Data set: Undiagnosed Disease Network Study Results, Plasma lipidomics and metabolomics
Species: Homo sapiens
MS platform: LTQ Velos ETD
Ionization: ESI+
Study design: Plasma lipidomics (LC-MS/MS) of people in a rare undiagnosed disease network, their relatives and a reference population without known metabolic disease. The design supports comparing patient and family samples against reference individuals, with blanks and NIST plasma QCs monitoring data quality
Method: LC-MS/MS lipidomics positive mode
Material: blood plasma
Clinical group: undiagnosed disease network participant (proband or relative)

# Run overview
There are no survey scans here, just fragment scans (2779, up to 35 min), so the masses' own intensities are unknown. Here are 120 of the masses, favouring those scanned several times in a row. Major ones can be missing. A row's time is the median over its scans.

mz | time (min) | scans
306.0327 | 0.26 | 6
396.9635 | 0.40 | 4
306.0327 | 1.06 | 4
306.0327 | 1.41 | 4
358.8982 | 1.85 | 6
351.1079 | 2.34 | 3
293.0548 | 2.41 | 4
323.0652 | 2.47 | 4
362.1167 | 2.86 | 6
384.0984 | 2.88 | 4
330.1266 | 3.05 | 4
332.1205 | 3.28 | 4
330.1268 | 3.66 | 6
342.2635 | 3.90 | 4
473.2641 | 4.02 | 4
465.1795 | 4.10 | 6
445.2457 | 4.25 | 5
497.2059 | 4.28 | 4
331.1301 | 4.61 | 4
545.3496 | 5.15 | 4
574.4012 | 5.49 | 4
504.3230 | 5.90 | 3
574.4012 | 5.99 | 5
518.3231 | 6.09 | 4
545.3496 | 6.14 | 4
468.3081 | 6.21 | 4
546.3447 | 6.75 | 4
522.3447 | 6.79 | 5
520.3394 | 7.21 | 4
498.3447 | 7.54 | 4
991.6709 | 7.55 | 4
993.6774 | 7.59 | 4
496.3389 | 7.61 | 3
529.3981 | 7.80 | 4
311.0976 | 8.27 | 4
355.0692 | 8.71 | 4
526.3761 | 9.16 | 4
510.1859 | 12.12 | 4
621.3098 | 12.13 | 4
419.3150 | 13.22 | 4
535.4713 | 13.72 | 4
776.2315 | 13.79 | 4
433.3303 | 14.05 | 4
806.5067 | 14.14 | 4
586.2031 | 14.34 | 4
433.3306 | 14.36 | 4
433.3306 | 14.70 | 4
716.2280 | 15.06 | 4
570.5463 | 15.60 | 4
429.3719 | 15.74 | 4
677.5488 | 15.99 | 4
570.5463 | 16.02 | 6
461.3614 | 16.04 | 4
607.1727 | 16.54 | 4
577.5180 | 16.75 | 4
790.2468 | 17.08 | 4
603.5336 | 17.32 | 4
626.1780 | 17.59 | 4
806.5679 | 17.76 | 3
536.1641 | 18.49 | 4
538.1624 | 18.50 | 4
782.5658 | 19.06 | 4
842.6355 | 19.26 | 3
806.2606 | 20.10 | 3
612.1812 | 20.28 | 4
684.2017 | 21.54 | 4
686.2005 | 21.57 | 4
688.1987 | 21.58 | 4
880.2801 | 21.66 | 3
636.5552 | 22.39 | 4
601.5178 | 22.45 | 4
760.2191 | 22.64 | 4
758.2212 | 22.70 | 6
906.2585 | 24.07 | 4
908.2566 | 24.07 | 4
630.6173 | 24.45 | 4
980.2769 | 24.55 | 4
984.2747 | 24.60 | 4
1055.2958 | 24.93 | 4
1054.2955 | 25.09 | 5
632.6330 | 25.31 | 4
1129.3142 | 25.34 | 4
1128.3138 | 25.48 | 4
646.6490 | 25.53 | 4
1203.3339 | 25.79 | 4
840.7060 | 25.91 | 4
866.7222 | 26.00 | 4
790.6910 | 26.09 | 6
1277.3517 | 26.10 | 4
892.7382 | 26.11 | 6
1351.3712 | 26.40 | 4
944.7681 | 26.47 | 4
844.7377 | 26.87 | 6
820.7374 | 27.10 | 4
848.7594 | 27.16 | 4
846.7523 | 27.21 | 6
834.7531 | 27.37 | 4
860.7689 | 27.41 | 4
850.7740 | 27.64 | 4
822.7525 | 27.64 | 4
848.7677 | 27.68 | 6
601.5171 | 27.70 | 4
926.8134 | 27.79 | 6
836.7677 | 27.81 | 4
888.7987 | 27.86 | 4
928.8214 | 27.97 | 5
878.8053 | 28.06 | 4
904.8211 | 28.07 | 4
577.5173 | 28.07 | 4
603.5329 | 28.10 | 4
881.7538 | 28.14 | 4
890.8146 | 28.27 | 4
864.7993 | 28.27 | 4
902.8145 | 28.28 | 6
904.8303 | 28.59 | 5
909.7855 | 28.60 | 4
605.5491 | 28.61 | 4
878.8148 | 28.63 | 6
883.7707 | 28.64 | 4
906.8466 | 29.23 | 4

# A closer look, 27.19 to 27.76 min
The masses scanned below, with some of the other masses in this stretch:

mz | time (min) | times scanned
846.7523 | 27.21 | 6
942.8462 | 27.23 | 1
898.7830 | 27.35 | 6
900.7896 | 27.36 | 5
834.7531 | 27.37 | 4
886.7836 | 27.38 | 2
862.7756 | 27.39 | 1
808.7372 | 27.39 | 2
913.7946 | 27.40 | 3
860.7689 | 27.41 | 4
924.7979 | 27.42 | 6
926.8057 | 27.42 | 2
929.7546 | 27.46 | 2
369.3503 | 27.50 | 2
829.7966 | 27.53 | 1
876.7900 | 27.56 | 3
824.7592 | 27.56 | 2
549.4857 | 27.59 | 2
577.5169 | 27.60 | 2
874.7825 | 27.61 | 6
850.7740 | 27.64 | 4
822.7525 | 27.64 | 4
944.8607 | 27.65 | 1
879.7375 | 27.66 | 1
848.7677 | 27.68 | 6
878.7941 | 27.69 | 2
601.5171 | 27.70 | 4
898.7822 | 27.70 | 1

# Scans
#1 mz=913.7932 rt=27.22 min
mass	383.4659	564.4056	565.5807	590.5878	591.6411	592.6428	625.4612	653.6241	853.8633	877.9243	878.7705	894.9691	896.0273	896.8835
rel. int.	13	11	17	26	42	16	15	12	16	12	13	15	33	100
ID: Best ion formula, uncertain: C57H105N2O6+. Another ion of the same compound would help confirm this.

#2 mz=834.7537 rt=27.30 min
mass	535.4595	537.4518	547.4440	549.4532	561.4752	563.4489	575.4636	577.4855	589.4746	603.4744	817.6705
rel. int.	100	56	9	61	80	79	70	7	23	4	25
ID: Composition C52H100NO6+; not identified further. Likely class: Glycerolipids. A better scan would help confirm this.
Peaks: 535.4595: C33H61NO4+•; 537.4518: C33H61O5+; 549.4532: C34H61O5+; 561.4752: C35H63NO4+•

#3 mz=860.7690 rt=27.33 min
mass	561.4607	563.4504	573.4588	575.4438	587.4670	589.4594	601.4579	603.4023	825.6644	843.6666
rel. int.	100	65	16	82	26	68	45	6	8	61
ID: Composition C54H102NO6+; not identified further. A better scan would help confirm this. Much of the strong signal is not assigned to this ion.

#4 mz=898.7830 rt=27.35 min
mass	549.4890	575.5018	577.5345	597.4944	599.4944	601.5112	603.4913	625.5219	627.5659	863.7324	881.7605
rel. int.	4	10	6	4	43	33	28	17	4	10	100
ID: Ion C57H104NO6+, likely [M+NH4]+ of C57H100O6; structure open.
Peaks: 549.4890: C35H65O4+; 575.5018: C37H67O4+; 577.5345: C41H69O+; 625.5219: C41H69O4+; 881.7605: C57H101O6+ (loss of NH3)

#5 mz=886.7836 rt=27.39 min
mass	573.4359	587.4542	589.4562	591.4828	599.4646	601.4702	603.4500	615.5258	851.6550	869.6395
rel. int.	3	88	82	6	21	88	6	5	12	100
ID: Best ion formula, uncertain: C56H104NO6+. Much of the strong signal is not assigned to this ion.

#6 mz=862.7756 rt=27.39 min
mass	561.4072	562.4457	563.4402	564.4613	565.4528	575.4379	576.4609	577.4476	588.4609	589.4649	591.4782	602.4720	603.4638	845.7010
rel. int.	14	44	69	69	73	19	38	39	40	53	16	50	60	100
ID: Composition C54H102NO6+; not identified further. What was isolated is the M+2 isotope of that ion.

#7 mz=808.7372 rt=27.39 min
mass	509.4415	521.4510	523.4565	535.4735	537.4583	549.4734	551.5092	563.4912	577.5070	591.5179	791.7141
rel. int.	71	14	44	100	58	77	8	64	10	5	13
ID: Composition C50H98NO6+; not identified further. Likely class: Glycerolipids.
Peaks: 535.4735: C34H63O4+; 549.4734: C34H63NO4+•; 563.4912: C35H65NO4+•; 577.5070: C36H67NO4+•; 791.7141: C50H95O6+ (loss of NH3)

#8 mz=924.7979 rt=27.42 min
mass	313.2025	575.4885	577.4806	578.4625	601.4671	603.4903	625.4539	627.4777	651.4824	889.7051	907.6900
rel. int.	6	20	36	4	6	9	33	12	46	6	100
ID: Composition C59H106NO6+; not identified further. A better scan would help confirm this. Much of the strong signal is not assigned to this ion.

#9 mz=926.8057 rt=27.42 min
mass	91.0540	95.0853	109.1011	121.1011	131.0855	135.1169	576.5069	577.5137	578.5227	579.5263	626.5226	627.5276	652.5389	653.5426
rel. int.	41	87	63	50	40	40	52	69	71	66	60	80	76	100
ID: Composition C59H106NO6+; not identified further. Likely class: Glycerolipids. What was isolated is the M+2 isotope of that ion.

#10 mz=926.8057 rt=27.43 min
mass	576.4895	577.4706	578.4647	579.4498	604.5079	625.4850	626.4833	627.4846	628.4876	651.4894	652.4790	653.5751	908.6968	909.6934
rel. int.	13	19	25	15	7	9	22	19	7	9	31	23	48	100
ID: Composition C59H106NO6+; not identified further. What was isolated is the M+2 isotope of that ion.

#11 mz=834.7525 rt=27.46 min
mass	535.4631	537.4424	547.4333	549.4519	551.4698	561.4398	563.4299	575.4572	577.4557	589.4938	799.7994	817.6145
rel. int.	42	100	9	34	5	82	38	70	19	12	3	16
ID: Composition C52H100NO6+; not identified further. A better scan would help confirm this. Much of the strong signal is not assigned to this ion.

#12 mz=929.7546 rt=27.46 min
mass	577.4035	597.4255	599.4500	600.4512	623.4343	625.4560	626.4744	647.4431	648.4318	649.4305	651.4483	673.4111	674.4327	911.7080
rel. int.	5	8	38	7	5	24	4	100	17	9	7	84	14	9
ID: Composition C59H102NaO6+; not identified further. A better scan would help confirm this. Much of the strong signal is not assigned to this ion.

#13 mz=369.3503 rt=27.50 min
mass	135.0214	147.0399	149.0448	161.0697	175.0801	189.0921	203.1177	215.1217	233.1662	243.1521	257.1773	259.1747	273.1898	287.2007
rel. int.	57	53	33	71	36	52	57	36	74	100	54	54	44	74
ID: Composition C27H45+; not identified further. A better scan would help confirm this. Much of the strong signal is not assigned to this ion.

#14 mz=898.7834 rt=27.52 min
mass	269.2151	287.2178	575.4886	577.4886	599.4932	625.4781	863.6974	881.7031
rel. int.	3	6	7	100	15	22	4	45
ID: Composition C57H104NO6+; not identified further. A better scan would help confirm this. Much of the strong signal is not assigned to this ion.

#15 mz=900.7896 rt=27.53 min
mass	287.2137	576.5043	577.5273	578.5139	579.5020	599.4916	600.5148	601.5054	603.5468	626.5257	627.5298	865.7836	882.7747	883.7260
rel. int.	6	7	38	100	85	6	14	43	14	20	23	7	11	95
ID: Composition C57H104NO6+; not identified further. Likely class: Glycerolipids. What was isolated is the M+2 isotope of that ion.

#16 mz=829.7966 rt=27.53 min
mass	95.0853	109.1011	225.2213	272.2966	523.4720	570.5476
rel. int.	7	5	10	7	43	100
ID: Small ions: 109.1011 C8H13+, 95.0853 C7H11+.

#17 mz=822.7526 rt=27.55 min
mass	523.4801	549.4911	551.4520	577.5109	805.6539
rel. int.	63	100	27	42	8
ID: Composition C51H100NO6+; not identified further. A better scan would help confirm this.

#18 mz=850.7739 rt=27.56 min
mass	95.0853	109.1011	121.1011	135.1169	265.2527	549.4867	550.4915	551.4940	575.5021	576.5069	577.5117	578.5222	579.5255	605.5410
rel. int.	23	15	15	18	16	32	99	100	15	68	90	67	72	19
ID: Composition C53H102NO6+; not identified further. What was isolated is the M+2 isotope of that ion.

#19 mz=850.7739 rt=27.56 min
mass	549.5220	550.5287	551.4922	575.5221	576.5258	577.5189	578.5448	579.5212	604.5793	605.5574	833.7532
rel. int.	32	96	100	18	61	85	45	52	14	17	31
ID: Best ion formula, uncertain: C53H102NO6+. Likely class: Glycerolipids. What was isolated is the M+2 isotope of that ion.

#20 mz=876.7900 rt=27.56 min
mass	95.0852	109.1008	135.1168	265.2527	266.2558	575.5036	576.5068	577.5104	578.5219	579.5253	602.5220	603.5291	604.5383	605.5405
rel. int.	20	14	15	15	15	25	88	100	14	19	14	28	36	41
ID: Best ion formula, uncertain: C55H104NO6+. What was isolated is the M+2 isotope of that ion.

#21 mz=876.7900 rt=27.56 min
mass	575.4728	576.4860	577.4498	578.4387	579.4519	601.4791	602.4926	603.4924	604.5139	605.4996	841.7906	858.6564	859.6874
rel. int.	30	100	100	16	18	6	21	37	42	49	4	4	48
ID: Best ion formula, uncertain: C55H104NO6+. What was isolated is the M+2 isotope of that ion.

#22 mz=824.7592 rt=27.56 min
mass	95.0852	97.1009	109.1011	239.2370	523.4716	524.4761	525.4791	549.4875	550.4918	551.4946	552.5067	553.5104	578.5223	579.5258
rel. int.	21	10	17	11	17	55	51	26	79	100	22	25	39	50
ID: Best ion formula, uncertain: C51H100NO6+. What was isolated is the M+2 isotope of that ion.

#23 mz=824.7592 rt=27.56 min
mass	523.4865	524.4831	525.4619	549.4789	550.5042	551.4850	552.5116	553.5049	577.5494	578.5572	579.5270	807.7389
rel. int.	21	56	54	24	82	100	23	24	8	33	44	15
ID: Best ion formula, uncertain: C51H100NO6+. What was isolated is the M+2 isotope of that ion.

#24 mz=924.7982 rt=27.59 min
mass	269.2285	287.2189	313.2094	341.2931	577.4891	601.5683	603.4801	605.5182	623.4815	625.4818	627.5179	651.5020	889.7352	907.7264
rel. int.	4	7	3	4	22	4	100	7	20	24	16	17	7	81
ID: Best ion formula, uncertain: C59H106NO6+.

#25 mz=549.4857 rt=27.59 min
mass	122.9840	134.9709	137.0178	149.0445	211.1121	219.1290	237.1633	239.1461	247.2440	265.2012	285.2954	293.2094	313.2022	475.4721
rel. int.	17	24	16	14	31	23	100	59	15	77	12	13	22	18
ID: Composition C35H65O4+; not identified further. A better scan would help confirm this. Much of the strong signal is not assigned to this ion.

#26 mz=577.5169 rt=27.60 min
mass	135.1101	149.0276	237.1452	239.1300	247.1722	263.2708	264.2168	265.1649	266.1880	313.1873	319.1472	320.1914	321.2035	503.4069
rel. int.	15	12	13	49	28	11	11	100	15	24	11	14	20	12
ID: Composition C37H69O4+; not identified further. A better scan would help confirm this. Much of the strong signal is not assigned to this ion.

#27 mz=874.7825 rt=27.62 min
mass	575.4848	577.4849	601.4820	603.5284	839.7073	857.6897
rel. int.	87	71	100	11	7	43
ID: Composition C55H104NO6+; not identified further. A better scan would help confirm this. Much of the strong signal is not assigned to this ion.

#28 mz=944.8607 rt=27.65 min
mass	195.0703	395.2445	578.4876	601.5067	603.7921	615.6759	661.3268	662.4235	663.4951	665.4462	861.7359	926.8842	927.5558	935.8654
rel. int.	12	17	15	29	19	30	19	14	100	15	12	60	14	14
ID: Best ion formula, uncertain: C60H114NO6+. Much of the strong signal is not assigned to this ion.

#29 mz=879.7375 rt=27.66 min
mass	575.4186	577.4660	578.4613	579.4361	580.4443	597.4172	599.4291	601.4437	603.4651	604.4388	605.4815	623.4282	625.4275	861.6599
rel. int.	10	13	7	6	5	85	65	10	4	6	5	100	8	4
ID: Best ion formula, uncertain: C55H100NaO6+. A better scan would help confirm this.

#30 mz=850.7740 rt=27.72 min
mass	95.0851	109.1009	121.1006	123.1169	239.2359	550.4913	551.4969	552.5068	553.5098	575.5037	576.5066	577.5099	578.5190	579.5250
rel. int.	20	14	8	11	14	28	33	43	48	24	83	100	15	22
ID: Composition C53H102NO6+; not identified further. What was isolated is the M+2 isotope of that ion.

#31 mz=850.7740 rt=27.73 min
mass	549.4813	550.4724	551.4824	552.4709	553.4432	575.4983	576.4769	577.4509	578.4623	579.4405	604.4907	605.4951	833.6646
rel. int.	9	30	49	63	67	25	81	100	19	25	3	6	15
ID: Composition C53H102NO6+; not identified further. What was isolated is the M+2 isotope of that ion.

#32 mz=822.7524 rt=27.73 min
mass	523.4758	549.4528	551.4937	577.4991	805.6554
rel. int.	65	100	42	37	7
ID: Composition C51H100NO6+; not identified further. A better scan would help confirm this. Much of the strong signal is not assigned to this ion.

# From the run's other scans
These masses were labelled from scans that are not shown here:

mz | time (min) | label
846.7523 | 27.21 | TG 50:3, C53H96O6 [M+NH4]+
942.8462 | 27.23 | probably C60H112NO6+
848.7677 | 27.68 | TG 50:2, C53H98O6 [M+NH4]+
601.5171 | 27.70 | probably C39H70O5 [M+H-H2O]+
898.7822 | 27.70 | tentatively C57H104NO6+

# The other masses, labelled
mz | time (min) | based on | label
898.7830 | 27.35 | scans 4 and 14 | probably C57H100O6 [M+NH4]+
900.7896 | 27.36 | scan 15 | perhaps an isotope peak of C57H104NO6+
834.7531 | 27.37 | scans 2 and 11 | probably C52H100NO6+
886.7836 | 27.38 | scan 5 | tentatively C56H104NO6+ (the spectrum may be mixed)
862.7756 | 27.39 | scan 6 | perhaps an isotope peak of C54H102NO6+
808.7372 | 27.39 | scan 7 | C50H98NO6+
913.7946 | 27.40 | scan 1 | tentatively C57H105N2O6+
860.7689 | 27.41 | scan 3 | probably C54H102NO6+ (the spectrum may be mixed)
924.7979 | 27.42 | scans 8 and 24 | probably C59H106NO6+ (the spectrum may be mixed)
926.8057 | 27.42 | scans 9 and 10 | perhaps an isotope peak of C59H106NO6+
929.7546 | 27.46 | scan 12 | probably C59H102NaO6+ (the spectrum may be mixed)
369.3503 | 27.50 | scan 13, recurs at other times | probably C27H45+ (the spectrum may be mixed) (perhaps background, or a peak's tail)
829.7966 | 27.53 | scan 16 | no label
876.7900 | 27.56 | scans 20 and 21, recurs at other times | perhaps an isotope peak of C55H104NO6+ (perhaps background, or a peak's tail)
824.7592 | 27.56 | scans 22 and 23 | perhaps an isotope peak of C51H100NO6+
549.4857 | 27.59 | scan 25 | probably C35H65O4+ (the spectrum may be mixed)
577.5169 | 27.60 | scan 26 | probably C37H69O4+ (the spectrum may be mixed)
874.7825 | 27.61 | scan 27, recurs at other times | probably C55H104NO6+ (the spectrum may be mixed) (perhaps background, or a peak's tail)
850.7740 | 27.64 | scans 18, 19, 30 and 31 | perhaps an isotope peak of C53H102NO6+
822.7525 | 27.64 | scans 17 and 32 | probably C51H100NO6+
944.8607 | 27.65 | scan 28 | tentatively C60H114NO6+ (the spectrum may be mixed)
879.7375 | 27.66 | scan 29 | tentatively C55H100NaO6+
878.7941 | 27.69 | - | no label